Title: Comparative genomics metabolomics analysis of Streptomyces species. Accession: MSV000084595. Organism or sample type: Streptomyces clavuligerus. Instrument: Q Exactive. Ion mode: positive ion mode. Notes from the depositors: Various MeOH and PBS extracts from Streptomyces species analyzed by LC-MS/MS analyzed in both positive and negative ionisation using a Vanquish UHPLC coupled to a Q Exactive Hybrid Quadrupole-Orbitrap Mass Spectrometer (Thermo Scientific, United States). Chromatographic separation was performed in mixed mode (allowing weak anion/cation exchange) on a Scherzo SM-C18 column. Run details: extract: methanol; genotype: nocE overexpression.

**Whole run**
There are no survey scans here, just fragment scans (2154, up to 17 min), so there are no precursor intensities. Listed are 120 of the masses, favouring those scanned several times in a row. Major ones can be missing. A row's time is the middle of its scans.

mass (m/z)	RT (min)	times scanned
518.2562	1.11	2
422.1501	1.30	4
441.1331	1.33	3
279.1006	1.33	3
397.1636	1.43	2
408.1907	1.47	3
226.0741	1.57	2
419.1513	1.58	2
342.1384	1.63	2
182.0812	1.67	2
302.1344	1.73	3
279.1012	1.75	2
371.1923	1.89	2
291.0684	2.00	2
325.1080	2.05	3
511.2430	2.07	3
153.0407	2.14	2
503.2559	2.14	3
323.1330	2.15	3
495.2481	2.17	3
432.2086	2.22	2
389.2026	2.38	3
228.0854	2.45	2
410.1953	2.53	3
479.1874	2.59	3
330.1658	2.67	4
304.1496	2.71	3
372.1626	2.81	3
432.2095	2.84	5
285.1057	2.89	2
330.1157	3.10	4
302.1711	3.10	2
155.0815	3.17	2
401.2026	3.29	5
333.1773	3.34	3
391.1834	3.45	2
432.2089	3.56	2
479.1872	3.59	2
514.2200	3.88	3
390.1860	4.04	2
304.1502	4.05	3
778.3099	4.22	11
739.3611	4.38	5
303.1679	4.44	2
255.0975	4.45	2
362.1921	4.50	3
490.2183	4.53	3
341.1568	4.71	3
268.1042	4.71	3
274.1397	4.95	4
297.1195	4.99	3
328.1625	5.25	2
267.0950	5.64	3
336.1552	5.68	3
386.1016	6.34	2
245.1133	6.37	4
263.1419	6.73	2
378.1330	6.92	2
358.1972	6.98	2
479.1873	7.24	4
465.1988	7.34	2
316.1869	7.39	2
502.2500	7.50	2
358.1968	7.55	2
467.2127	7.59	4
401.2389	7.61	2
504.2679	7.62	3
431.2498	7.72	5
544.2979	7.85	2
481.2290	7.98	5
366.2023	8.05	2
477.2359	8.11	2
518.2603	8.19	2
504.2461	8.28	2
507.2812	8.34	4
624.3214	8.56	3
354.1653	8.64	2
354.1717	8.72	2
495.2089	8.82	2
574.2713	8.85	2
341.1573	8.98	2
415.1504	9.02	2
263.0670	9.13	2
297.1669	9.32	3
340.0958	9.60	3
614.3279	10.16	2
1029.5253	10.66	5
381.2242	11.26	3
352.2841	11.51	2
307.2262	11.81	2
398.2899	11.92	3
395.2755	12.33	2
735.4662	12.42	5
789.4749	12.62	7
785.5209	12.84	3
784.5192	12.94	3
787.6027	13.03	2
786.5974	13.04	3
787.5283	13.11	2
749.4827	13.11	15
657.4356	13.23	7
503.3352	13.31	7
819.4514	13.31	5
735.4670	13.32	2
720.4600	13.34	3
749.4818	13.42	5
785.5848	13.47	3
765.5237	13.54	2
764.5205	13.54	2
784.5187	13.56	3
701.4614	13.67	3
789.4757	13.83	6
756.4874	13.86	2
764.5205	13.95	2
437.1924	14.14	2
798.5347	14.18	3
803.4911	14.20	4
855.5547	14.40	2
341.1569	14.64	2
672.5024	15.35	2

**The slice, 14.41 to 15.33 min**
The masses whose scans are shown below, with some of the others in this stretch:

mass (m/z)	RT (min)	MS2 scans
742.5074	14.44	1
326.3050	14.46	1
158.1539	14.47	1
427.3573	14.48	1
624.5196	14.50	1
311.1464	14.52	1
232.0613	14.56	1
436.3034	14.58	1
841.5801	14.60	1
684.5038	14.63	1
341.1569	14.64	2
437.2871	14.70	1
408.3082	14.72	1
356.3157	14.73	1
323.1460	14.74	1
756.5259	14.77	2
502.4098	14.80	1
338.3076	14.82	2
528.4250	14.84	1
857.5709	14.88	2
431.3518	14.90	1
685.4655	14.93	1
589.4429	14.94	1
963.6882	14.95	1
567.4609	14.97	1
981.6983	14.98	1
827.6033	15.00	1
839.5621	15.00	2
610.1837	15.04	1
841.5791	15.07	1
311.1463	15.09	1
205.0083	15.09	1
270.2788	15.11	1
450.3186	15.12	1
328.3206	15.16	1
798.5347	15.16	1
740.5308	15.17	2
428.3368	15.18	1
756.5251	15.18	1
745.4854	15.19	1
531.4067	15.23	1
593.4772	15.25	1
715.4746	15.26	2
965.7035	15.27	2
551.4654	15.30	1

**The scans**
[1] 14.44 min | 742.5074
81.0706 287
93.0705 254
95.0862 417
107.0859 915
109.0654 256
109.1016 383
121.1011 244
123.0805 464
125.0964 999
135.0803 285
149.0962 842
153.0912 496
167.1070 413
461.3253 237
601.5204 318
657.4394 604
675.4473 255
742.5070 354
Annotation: [M+NH4]+ of C40H68O11; best candidate, uncertain: Nigericin, COC1CC(CC2CCC(C)C(C(C)C(=O)O)O2)OC2(OC(C)(C3CCC(C)(C4OC(C5OC(O)(CO)C(C)CC5C)CC4C)O3)CC2C)C1C. (p = 0.52).
Peak formulas, by exact mass: 742.5070 precursor; 675.4473 C39H63O9+; 657.4394 C39H61O8+; 601.5204 C39H69O4+; 167.1070 C10H15O2+; 153.0912 C9H13O2+; 149.0962 C10H13O+; 135.0803 C9H11O+; 125.0964 C8H13O+; 123.0805 C8H11O+; 121.1011 C9H13+; 109.1016 C8H13+; 109.0654 C7H9O+; 107.0859 C8H11+; 95.0862 C7H11+; 93.0705 C7H9+; 81.0706 C6H9+
Ranked candidates for C40H68O11 [M+NH4]+: Nigericin, COC1CC(CC2CCC(C)C(C(C)C(=O)O)O2)OC2(OC(C)(C3CCC(C)(C4OC(C5OC(O)(CO)C(C)CC5C)CC4C)O3)CC2C)C1C, p=52%; Abierixin, COC1CC(CC(O)CCC(C)C=C(C)C(=O)O)OC2(OC(C)(C3CCC(C)(C4OC(C5OC(O)(CO)C(C)CC5C)CC4C)O3)CC2C)C1C, p=12%; CC1CC(C)C(O)(CO)OC1C1CC(C)C(C2(C)CCC(C3(C)CC(C)C4(OC(CC5CCC(C)C(C(C)C(=O)O)O5)CC(CO)C4C)O3)O2)O1, p=4%; something else, p=32%

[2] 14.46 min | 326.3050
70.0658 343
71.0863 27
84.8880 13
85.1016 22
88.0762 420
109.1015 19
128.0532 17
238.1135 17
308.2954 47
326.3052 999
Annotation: Ion C20H40NO2+, likely [M+H]+ of C20H39NO2; structure open. (p = 0.84).
Peak formulas, by exact mass: 326.3052 precursor; 308.2954 C20H38NO+ (H2O lost); 109.1015 C8H13+; 88.0762 C4H10NO+; 85.1016 C6H13+; 71.0863 C5H11+; 70.0658 C4H8N+
Ranked candidates for C20H39NO2 [M+H]+: 1-(3-hydroxypyrrolidin-1-yl)hexadecan-1-one, CCCCCCCCCCCCCCCC(=O)N1CCC(O)C1, p=15%; something else, p=85%

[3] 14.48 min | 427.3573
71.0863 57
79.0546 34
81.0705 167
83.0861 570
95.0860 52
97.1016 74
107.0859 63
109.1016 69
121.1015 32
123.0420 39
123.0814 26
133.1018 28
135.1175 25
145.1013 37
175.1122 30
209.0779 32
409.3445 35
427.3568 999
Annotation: Composition C29H47O2+; not identified further. (p = 1.00). Class: Steroids and steroid derivatives.
Peak formulas, by exact mass: 427.3568 precursor; 175.1122 C12H15O+; 145.1013 C11H13+; 135.1175 C10H15+; 133.1018 C10H13+; 123.0814 C8H11O+; 121.1015 C9H13+; 109.1016 C8H13+; 107.0859 C8H11+; 97.1016 C7H13+; 95.0860 C7H11+; 83.0861 C6H11+; 81.0705 C6H9+; 79.0546 C6H7+; 71.0863 C5H11+

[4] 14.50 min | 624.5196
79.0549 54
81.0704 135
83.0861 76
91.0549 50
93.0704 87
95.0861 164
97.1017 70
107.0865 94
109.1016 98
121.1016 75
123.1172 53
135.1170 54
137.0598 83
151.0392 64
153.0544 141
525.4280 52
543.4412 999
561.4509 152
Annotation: Tentatively CCCCCC(=O)CCCCCCC(O)C1CCC(C(O)CCCCCCCCCCCCCCC2=CC(C)OC2=O)O1 or a related isomer (C37H66O6, [M+NH4]+). (p = 0.50). Class: Fatty Acyls.
Peak formulas, by exact mass: 561.4509 C35H61O5+; 543.4412 C35H59O4+; 153.0544 C8H9O3+; 151.0392 C8H7O3+; 137.0598 C8H9O2+; 135.1170 C10H15+; 123.1172 C9H15+; 121.1016 C9H13+; 109.1016 C8H13+; 107.0865 C8H11+; 97.1017 C7H13+; 95.0861 C7H11+; 93.0704 C7H9+; 91.0549 C7H7+; 83.0861 C6H11+; 81.0704 C6H9+; 79.0549 C6H7+

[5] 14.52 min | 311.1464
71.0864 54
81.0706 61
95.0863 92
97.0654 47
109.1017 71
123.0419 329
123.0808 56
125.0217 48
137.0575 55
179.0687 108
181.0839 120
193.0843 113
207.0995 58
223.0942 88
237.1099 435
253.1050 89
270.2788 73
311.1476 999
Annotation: Ion C14H24NaO6+, likely [M+Na]+ of C14H24O6; structure open. (p = 0.80).
Peak formulas, by exact mass: 311.1476 precursor; 253.1050 C11H18NaO5+ (C3H6O lost); 237.1099 C11H18NaO4+ (C3H6O2 lost); 223.0942 C10H16NaO4+ (C4H8O2 lost); 207.0995 C10H16NaO3+; 193.0843 C9H14NaO3+; 181.0839 C8H14NaO3+; 179.0687 C8H12NaO3+; 137.0575 C6H10NaO2+; 125.0217 C4H6NaO3+; 123.0808 C8H11O+; 123.0419 C5H8NaO2+; 109.1017 C8H13+; 97.0654 C6H9O+; 95.0863 C7H11+; 81.0706 C6H9+; 71.0864 C5H11+

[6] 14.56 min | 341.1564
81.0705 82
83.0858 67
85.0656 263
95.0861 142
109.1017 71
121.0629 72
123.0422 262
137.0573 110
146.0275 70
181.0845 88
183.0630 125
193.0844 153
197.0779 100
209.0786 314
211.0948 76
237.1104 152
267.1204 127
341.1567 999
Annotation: Ion C15H26NaO7+, likely [M+Na]+ of C15H26O7; structure open. This scan alone may not settle the call. (p = 0.71).
Peak formulas, by exact mass: 341.1567 precursor; 267.1204 C12H20NaO5+ (C3H6O2 lost); 237.1104 C11H18NaO4+; 211.0948 C9H16NaO4+; 209.0786 C9H14NaO4+; 193.0844 C9H14NaO3+; 183.0630 C7H12NaO4+; 181.0845 C8H14NaO3+; 137.0573 C6H10NaO2+; 123.0422 C5H8NaO2+; 121.0629 C6H10NaO+; 109.1017 C8H13+; 95.0861 C7H11+; 85.0656 C5H9O+; 83.0858 C6H11+; 81.0705 C6H9+

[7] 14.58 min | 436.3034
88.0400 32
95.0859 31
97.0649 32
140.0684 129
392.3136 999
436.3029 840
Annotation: Best ion formula, uncertain: C23H43NNaO5+. (p = 0.70).
Peak formulas, by exact mass: 436.3029 precursor; 392.3136 C22H43NNaO3+ (CO2 lost); 140.0684 C5H11NNaO2+
Ranked candidates for C23H43NO5 [M+Na]+: Glu-C18:0, CCCCCCCCCCCCCCCCCC(=O)NC(CCC(=O)O)C(=O)O, p=10%; something else, p=90%

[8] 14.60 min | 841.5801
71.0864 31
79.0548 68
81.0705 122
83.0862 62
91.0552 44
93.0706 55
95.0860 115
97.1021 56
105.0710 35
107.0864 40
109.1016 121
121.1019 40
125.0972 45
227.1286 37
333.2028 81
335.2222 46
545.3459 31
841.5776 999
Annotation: Best ion formula, uncertain: C48H82NaO10+. (p = 0.56).
Peak formulas, by exact mass: 841.5776 precursor; 545.3459 C30H50NaO7+; 335.2222 C20H31O4+; 227.1286 C12H19O4+; 125.0972 C8H13O+; 121.1019 C9H13+; 109.1016 C8H13+; 107.0864 C8H11+; 105.0710 C8H9+; 97.1021 C7H13+; 95.0860 C7H11+; 93.0706 C7H9+; 91.0552 C7H7+; 83.0862 C6H11+; 81.0705 C6H9+; 79.0548 C6H7+; 71.0864 C5H11+

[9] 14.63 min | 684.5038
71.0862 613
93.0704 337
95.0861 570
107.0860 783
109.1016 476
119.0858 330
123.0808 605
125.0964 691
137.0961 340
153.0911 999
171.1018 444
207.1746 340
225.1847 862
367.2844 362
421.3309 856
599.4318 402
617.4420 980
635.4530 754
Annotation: Ion C38H70NO9+, likely [M+NH4]+ of C38H66O9; structure open. (p = 0.97).
Peak formulas, by exact mass: 635.4530 C37H63O8+; 617.4420 C37H61O7+; 599.4318 C37H59O6+; 421.3309 C26H45O4+; 367.2844 C22H39O4+; 225.1847 C14H25O2+; 207.1746 C14H23O+; 171.1018 C9H15O3+; 153.0911 C9H13O2+; 137.0961 C9H13O+; 125.0964 C8H13O+; 123.0808 C8H11O+; 119.0858 C9H11+; 109.1016 C8H13+; 107.0860 C8H11+; 95.0861 C7H11+; 93.0704 C7H9+; 71.0862 C5H11+

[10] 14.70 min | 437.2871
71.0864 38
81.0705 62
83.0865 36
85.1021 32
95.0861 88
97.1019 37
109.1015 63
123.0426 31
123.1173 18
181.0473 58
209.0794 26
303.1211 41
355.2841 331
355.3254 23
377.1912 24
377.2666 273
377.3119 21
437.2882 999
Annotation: Best ion formula, uncertain: C23H42NaO6+.
Peak formulas, by exact mass: 437.2882 precursor; 377.2666 C21H38NaO4+ (C2H4O2 lost); 355.2841 C21H39O4+ (C2H3NaO2 lost); 209.0794 C9H14NaO4+; 181.0473 C7H10NaO4+; 123.1173 C9H15+; 123.0426 C5H8NaO2+; 109.1015 C8H13+; 97.1019 C7H13+; 95.0861 C7H11+; 85.1021 C6H13+; 83.0865 C6H11+; 81.0705 C6H9+; 71.0864 C5H11+

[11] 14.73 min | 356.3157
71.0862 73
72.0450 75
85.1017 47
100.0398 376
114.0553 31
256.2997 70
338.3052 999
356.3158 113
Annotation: Ion C21H42NO3+, likely [M+H]+ of C21H41NO3; structure open. (p = 0.99). Class: Fatty Acyls.
Peak formulas, by exact mass: 356.3158 precursor; 338.3052 C21H40NO2+ (H2O lost); 256.2997 C17H38N+; 100.0398 C4H6NO2+; 85.1017 C6H13+; 72.0450 C3H6NO+; 71.0862 C5H11+
Ranked candidates for C21H41NO3 [M+H]+: CCCCCCCCCCCCCCCCCNC(=O)CCC(=O)O (in silico), p=24%; something else, p=76%

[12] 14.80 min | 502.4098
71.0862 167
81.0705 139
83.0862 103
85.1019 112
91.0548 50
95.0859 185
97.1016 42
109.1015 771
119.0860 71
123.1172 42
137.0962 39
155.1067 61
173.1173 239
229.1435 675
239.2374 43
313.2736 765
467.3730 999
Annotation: Composition C28H56NO6+; not identified further. (p = 1.00). Class: Glycerolipids.
Peak formulas, by exact mass: 467.3730 C28H51O5+ (H2O + NH3 lost); 313.2736 C19H37O3+; 239.2374 C16H31O+; 229.1435 C12H21O4+; 173.1173 C9H17O3+; 155.1067 C9H15O2+; 123.1172 C9H15+; 119.0860 C9H11+; 109.1015 C8H13+; 97.1016 C7H13+; 95.0859 C7H11+; 91.0548 C7H7+; 85.1019 C6H13+; 83.0862 C6H11+; 81.0705 C6H9+; 71.0862 C5H11+

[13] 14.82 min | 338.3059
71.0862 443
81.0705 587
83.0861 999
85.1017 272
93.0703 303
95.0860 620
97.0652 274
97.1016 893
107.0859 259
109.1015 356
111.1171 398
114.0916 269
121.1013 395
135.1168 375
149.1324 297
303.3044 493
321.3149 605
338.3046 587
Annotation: Level 3: related to FA 18:1 amide, with +C3H4O (+56.0262 Da). That gives C21H39NO2 ([M+H]+). The link is tentative.
Peak formulas, by exact mass: 338.3046 precursor; 149.1324 C11H17+; 135.1168 C10H15+; 121.1013 C9H13+; 114.0916 C6H12NO+; 111.1171 C8H15+; 109.1015 C8H13+; 107.0859 C8H11+; 97.1016 C7H13+; 97.0652 C6H9O+; 95.0860 C7H11+; 93.0703 C7H9+; 85.1017 C6H13+; 83.0861 C6H11+; 81.0705 C6H9+; 71.0862 C5H11+

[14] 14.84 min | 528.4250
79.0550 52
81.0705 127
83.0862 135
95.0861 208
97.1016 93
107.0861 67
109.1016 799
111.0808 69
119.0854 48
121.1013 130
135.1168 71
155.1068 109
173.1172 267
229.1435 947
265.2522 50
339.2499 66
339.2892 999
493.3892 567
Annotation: Ion C30H58NO6+, likely [M+NH4]+ of C30H54O6; structure open. (p = 1.00). Class: Glycerolipids.
Peak formulas, by exact mass: 493.3892 C30H53O5+ (H2O + NH3 lost); 339.2892 C21H39O3+; 229.1435 C12H21O4+; 173.1172 C9H17O3+; 155.1068 C9H15O2+; 135.1168 C10H15+; 121.1013 C9H13+; 119.0854 C9H11+; 111.0808 C7H11O+; 109.1016 C8H13+; 107.0861 C8H11+; 97.1016 C7H13+; 95.0861 C7H11+; 83.0862 C6H11+; 81.0705 C6H9+; 79.0550 C6H7+

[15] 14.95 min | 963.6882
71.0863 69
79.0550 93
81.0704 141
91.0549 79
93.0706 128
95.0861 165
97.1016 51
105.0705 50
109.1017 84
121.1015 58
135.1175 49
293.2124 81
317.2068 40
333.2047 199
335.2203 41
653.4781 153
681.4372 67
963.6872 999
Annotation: Best ion formula, uncertain: C52H100O13P+. (p = 0.50).
Peak formulas, by exact mass: 963.6872 precursor; 681.4372 C34H66O11P+; 653.4781 C34H70O9P+; 293.2124 C18H29O3+; 135.1175 C10H15+; 121.1015 C9H13+; 109.1017 C8H13+; 105.0705 C8H9+; 97.1016 C7H13+; 95.0861 C7H11+; 93.0706 C7H9+; 91.0549 C7H7+; 81.0704 C6H9+; 79.0550 C6H7+; 71.0863 C5H11+

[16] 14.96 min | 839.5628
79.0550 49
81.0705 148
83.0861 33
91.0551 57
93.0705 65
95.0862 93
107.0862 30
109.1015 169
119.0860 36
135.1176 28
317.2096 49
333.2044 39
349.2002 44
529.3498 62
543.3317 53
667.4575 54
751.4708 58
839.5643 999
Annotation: Fragments with one fitting formula: 135.1176 C10H15+, 119.0860 C9H11+, 109.1015 C8H13+, 107.0862 C8H11+, 95.0862 C7H11+, 93.0705 C7H9+, 83.0861 C6H11+, 81.0705 C6H9+. Formula: undetermined. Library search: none.

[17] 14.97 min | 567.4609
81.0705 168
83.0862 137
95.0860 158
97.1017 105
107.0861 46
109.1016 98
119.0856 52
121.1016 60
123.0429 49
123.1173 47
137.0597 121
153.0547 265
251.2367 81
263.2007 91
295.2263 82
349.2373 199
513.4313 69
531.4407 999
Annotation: Losses from the precursor: 2 H2O to 531.4407. Formula candidates: C34H63O6+, score 0.75. If right, neutral C34H62O6, [M+H]+. Assuming C34H63O6+: fragments: 531.4407 C34H59O4+, 513.4313 C34H57O3+, 263.2007 C17H27O2+, 251.2367 C17H31O+, 153.0547 C8H9O3+, 137.0597 C8H9O2+, 123.1173 C9H15+, 121.1016 C9H13+, 119.0856 C9H11+, 109.1016 C8H13+, 107.0861 C8H11+, 97.1017 C7H13+, 95.0860 C7H11+, 83.0862 C6H11+, 81.0705 C6H9+. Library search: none.

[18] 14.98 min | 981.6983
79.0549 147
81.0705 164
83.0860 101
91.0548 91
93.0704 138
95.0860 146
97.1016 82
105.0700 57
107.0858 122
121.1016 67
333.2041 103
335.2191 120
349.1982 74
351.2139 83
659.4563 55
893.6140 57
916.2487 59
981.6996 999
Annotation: Fragments with one fitting formula: 121.1016 C9H13+, 107.0858 C8H11+, 105.0700 C8H9+, 97.1016 C7H13+, 95.0860 C7H11+, 93.0704 C7H9+, 91.0548 C7H7+, 83.0860 C6H11+, 81.0705 C6H9+, 79.0549 C6H7+. Often a marker: 91.0548 (benzyl or tropylium); isomers are possible. Formula: undetermined. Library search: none.

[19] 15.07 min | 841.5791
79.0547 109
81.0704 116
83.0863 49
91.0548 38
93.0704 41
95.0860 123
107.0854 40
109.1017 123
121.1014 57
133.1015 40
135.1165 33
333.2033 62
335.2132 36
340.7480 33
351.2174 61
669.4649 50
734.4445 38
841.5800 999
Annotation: Fragments with one fitting formula: 133.1015 C10H13+, 121.1014 C9H13+, 109.1017 C8H13+, 107.0854 C8H11+, 95.0860 C7H11+, 93.0704 C7H9+, 91.0548 C7H7+, 81.0704 C6H9+, 79.0547 C6H7+. Often a marker: 91.0548 (benzyl or tropylium); isomers are possible. Formula: undetermined. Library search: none.

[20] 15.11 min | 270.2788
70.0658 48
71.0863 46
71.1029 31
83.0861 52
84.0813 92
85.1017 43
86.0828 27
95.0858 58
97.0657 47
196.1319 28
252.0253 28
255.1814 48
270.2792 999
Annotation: Composition C17H36NO+; not identified further. (p = 0.96).
Peak formulas, by exact mass: 270.2792 precursor; 97.0657 C6H9O+; 95.0858 C7H11+; 85.1017 C6H13+; 84.0813 C5H10N+; 83.0861 C6H11+; 71.0863 C5H11+; 70.0658 C4H8N+

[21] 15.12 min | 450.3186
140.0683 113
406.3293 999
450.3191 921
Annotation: Composition C24H45NNaO5+; not identified further. Another ion of the same compound would help confirm this. (p = 0.98).
Peak formulas, by exact mass: 450.3191 precursor; 406.3293 C23H45NNaO3+ (CO2 lost); 140.0683 C5H11NNaO2+

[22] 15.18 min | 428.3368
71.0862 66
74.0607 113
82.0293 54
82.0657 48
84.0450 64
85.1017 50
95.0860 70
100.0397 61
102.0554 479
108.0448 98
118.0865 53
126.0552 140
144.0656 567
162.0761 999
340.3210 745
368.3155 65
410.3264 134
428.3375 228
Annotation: Composition C24H46NO5+; not identified further. (p = 1.00).
Peak formulas, by exact mass: 428.3375 precursor; 410.3264 C24H44NO4+ (H2O lost); 340.3210 C21H42NO2+ (C3H4O3 lost); 162.0761 C6H12NO4+; 144.0656 C6H10NO3+; 126.0552 C6H8NO2+; 118.0865 C5H12NO2+; 108.0448 C6H6NO+; 102.0554 C4H8NO2+; 100.0397 C4H6NO2+; 95.0860 C7H11+; 85.1017 C6H13+; 84.0450 C4H6NO+; 82.0657 C5H8N+; 82.0293 C4H4NO+; 74.0607 C3H8NO+; 71.0862 C5H11+

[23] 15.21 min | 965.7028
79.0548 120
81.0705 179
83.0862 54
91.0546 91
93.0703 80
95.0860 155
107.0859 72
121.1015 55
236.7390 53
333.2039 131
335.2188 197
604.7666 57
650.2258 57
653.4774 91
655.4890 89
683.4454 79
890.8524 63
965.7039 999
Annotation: Fragments with one fitting formula: 121.1015 C9H13+, 107.0859 C8H11+, 95.0860 C7H11+, 93.0703 C7H9+, 91.0546 C7H7+, 83.0862 C6H11+, 81.0705 C6H9+, 79.0548 C6H7+. Often a marker: 91.0546 (benzyl or tropylium); isomers are possible. Formula: undetermined. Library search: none.

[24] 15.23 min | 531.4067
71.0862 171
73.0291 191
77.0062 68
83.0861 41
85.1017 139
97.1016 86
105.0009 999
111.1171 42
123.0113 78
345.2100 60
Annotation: Level 3: C30H58O5S | [M+H]+ | CCCCCCCCCCCCOC(=O)CCSCCC(=O)OCCCCCCC(O)CCCCC or isomer The spectrum does not place double bonds or branches. Compound class: Carboxylic acids and derivatives.
Peak formulas, by exact mass: 345.2100 C18H33O4S+; 123.0113 C3H7O3S+; 111.1171 C8H15+; 105.0009 C3H5O2S+; 97.1016 C7H13+; 85.1017 C6H13+; 83.0861 C6H11+; 77.0062 C2H5OS+; 73.0291 C3H5O2+; 71.0862 C5H11+

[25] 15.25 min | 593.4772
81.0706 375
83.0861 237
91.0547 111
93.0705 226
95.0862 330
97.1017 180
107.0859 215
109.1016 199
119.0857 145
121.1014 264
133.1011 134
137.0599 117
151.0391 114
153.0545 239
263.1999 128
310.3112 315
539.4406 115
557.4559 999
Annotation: Ion C36H65O6+, likely [M+H]+ of C36H64O6; structure open. (p = 0.91).
Peak formulas, by exact mass: 557.4559 C36H61O4+ (2 H2O lost); 153.0545 C8H9O3+; 151.0391 C8H7O3+; 137.0599 C8H9O2+; 133.1011 C10H13+; 121.1014 C9H13+; 119.0857 C9H11+; 109.1016 C8H13+; 107.0859 C8H11+; 97.1017 C7H13+; 95.0862 C7H11+; 93.0705 C7H9+; 91.0547 C7H7+; 83.0861 C6H11+; 81.0706 C6H9+
Ranked candidates for C36H64O6 [M+H]+: calamistrin E, CCCCCCCCCC=CCCC(O)C1CCC(C(O)CCCCCCCCCC(O)CCC2=CC(C)OC2=O)O1, p=8%; CCCCCCCCCCCC=CCCC(O)C(O)CCC(O)C1CCC(CCCCCCCC2=CC(C)OC2=O)O1, p=6%; CCCCCCCCCCC(O)C1CCC(C2CCC(C(O)CCCCCCCCCCCC3=CC(C)OC3=O)O2)O1, p=4%; something else, p=82%

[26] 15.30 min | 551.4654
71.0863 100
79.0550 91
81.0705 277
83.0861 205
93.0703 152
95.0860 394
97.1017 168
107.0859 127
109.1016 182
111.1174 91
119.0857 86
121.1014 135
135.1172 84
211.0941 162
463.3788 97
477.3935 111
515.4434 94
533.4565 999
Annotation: Losses from the precursor: H2O to 533.4565. Formula candidates: C34H63O5+, score 0.87. Assuming C34H63O5+: assigned product ions: 533.4565 C34H61O4+, 477.3935 C30H53O4+, 463.3788 C29H51O4+, 135.1172 C10H15+, 121.1014 C9H13+, 119.0857 C9H11+, 111.1174 C8H15+, 109.1016 C8H13+, 107.0859 C8H11+, 97.1017 C7H13+, 95.0860 C7H11+, 93.0703 C7H9+, 83.0861 C6H11+, 81.0705 C6H9+, 79.0550 C6H7+, 71.0863 C5H11+. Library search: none.

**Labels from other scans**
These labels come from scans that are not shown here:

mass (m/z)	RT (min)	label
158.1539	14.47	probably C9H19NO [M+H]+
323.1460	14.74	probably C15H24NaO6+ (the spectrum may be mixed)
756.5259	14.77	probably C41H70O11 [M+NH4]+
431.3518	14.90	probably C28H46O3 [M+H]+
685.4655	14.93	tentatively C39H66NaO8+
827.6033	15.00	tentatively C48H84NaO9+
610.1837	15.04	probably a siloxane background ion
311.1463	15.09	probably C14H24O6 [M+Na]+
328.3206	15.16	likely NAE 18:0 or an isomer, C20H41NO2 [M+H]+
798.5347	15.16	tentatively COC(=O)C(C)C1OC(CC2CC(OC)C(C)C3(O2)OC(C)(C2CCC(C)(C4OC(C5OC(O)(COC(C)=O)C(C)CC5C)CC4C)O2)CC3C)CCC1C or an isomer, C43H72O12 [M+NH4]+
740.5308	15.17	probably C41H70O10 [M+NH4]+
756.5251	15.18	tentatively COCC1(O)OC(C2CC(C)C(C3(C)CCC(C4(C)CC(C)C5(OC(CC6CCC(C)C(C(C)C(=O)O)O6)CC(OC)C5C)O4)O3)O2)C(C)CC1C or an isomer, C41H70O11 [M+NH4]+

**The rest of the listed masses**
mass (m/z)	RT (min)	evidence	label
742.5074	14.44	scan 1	tentatively Nigericin, C40H68O11 [M+NH4]+
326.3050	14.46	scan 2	probably C20H39NO2 [M+H]+
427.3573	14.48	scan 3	C29H47O2+
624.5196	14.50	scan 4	tentatively CCCCCC(=O)CCCCCCC(O)C1CCC(C(O)CCCCCCCCCCCCCCC2=CC(C)OC2=O)O1 or an isomer, C37H66O6 [M+NH4]+
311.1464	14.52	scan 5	probably C14H24O6 [M+Na]+
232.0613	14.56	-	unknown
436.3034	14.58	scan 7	tentatively C23H43NNaO5+
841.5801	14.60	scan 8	tentatively C48H82NaO10+
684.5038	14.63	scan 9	probably C38H66O9 [M+NH4]+
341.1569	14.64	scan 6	probably C15H26O7 [M+Na]+
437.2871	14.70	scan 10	tentatively C23H42NaO6+
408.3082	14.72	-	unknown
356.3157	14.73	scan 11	probably C21H41NO3 [M+H]+
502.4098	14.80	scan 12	C28H56NO6+
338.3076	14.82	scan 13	probably C21H39NO2 [M+H]+
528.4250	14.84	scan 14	probably C30H54O6 [M+NH4]+
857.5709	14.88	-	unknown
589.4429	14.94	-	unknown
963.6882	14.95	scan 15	tentatively C52H100O13P+
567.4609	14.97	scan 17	unknown
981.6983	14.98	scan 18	unknown
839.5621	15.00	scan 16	unknown
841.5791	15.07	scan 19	unknown
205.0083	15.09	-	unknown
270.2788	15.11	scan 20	C17H36NO+
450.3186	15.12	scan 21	probably C24H45NNaO5+
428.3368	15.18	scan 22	C24H46NO5+
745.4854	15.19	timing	probably [M+Na]+ of the molecule that gives 740.5308 (C41H70O10)
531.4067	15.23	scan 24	tentatively CCCCCCCCCCCCOC(=O)CCSCCC(=O)OCCCCCCC(O)CCCCC or an isomer, C30H58O5S [M+H]+, usually a lab contaminant
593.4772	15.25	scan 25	probably C36H64O6 [M+H]+
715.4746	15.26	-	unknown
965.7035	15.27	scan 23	unknown
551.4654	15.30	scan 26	unknown

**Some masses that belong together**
- At 15.17 min, 2 masses probably come from one molecule, C41H70O10: 740.5308 [M+NH4]+ and 745.4854 [M+Na]+.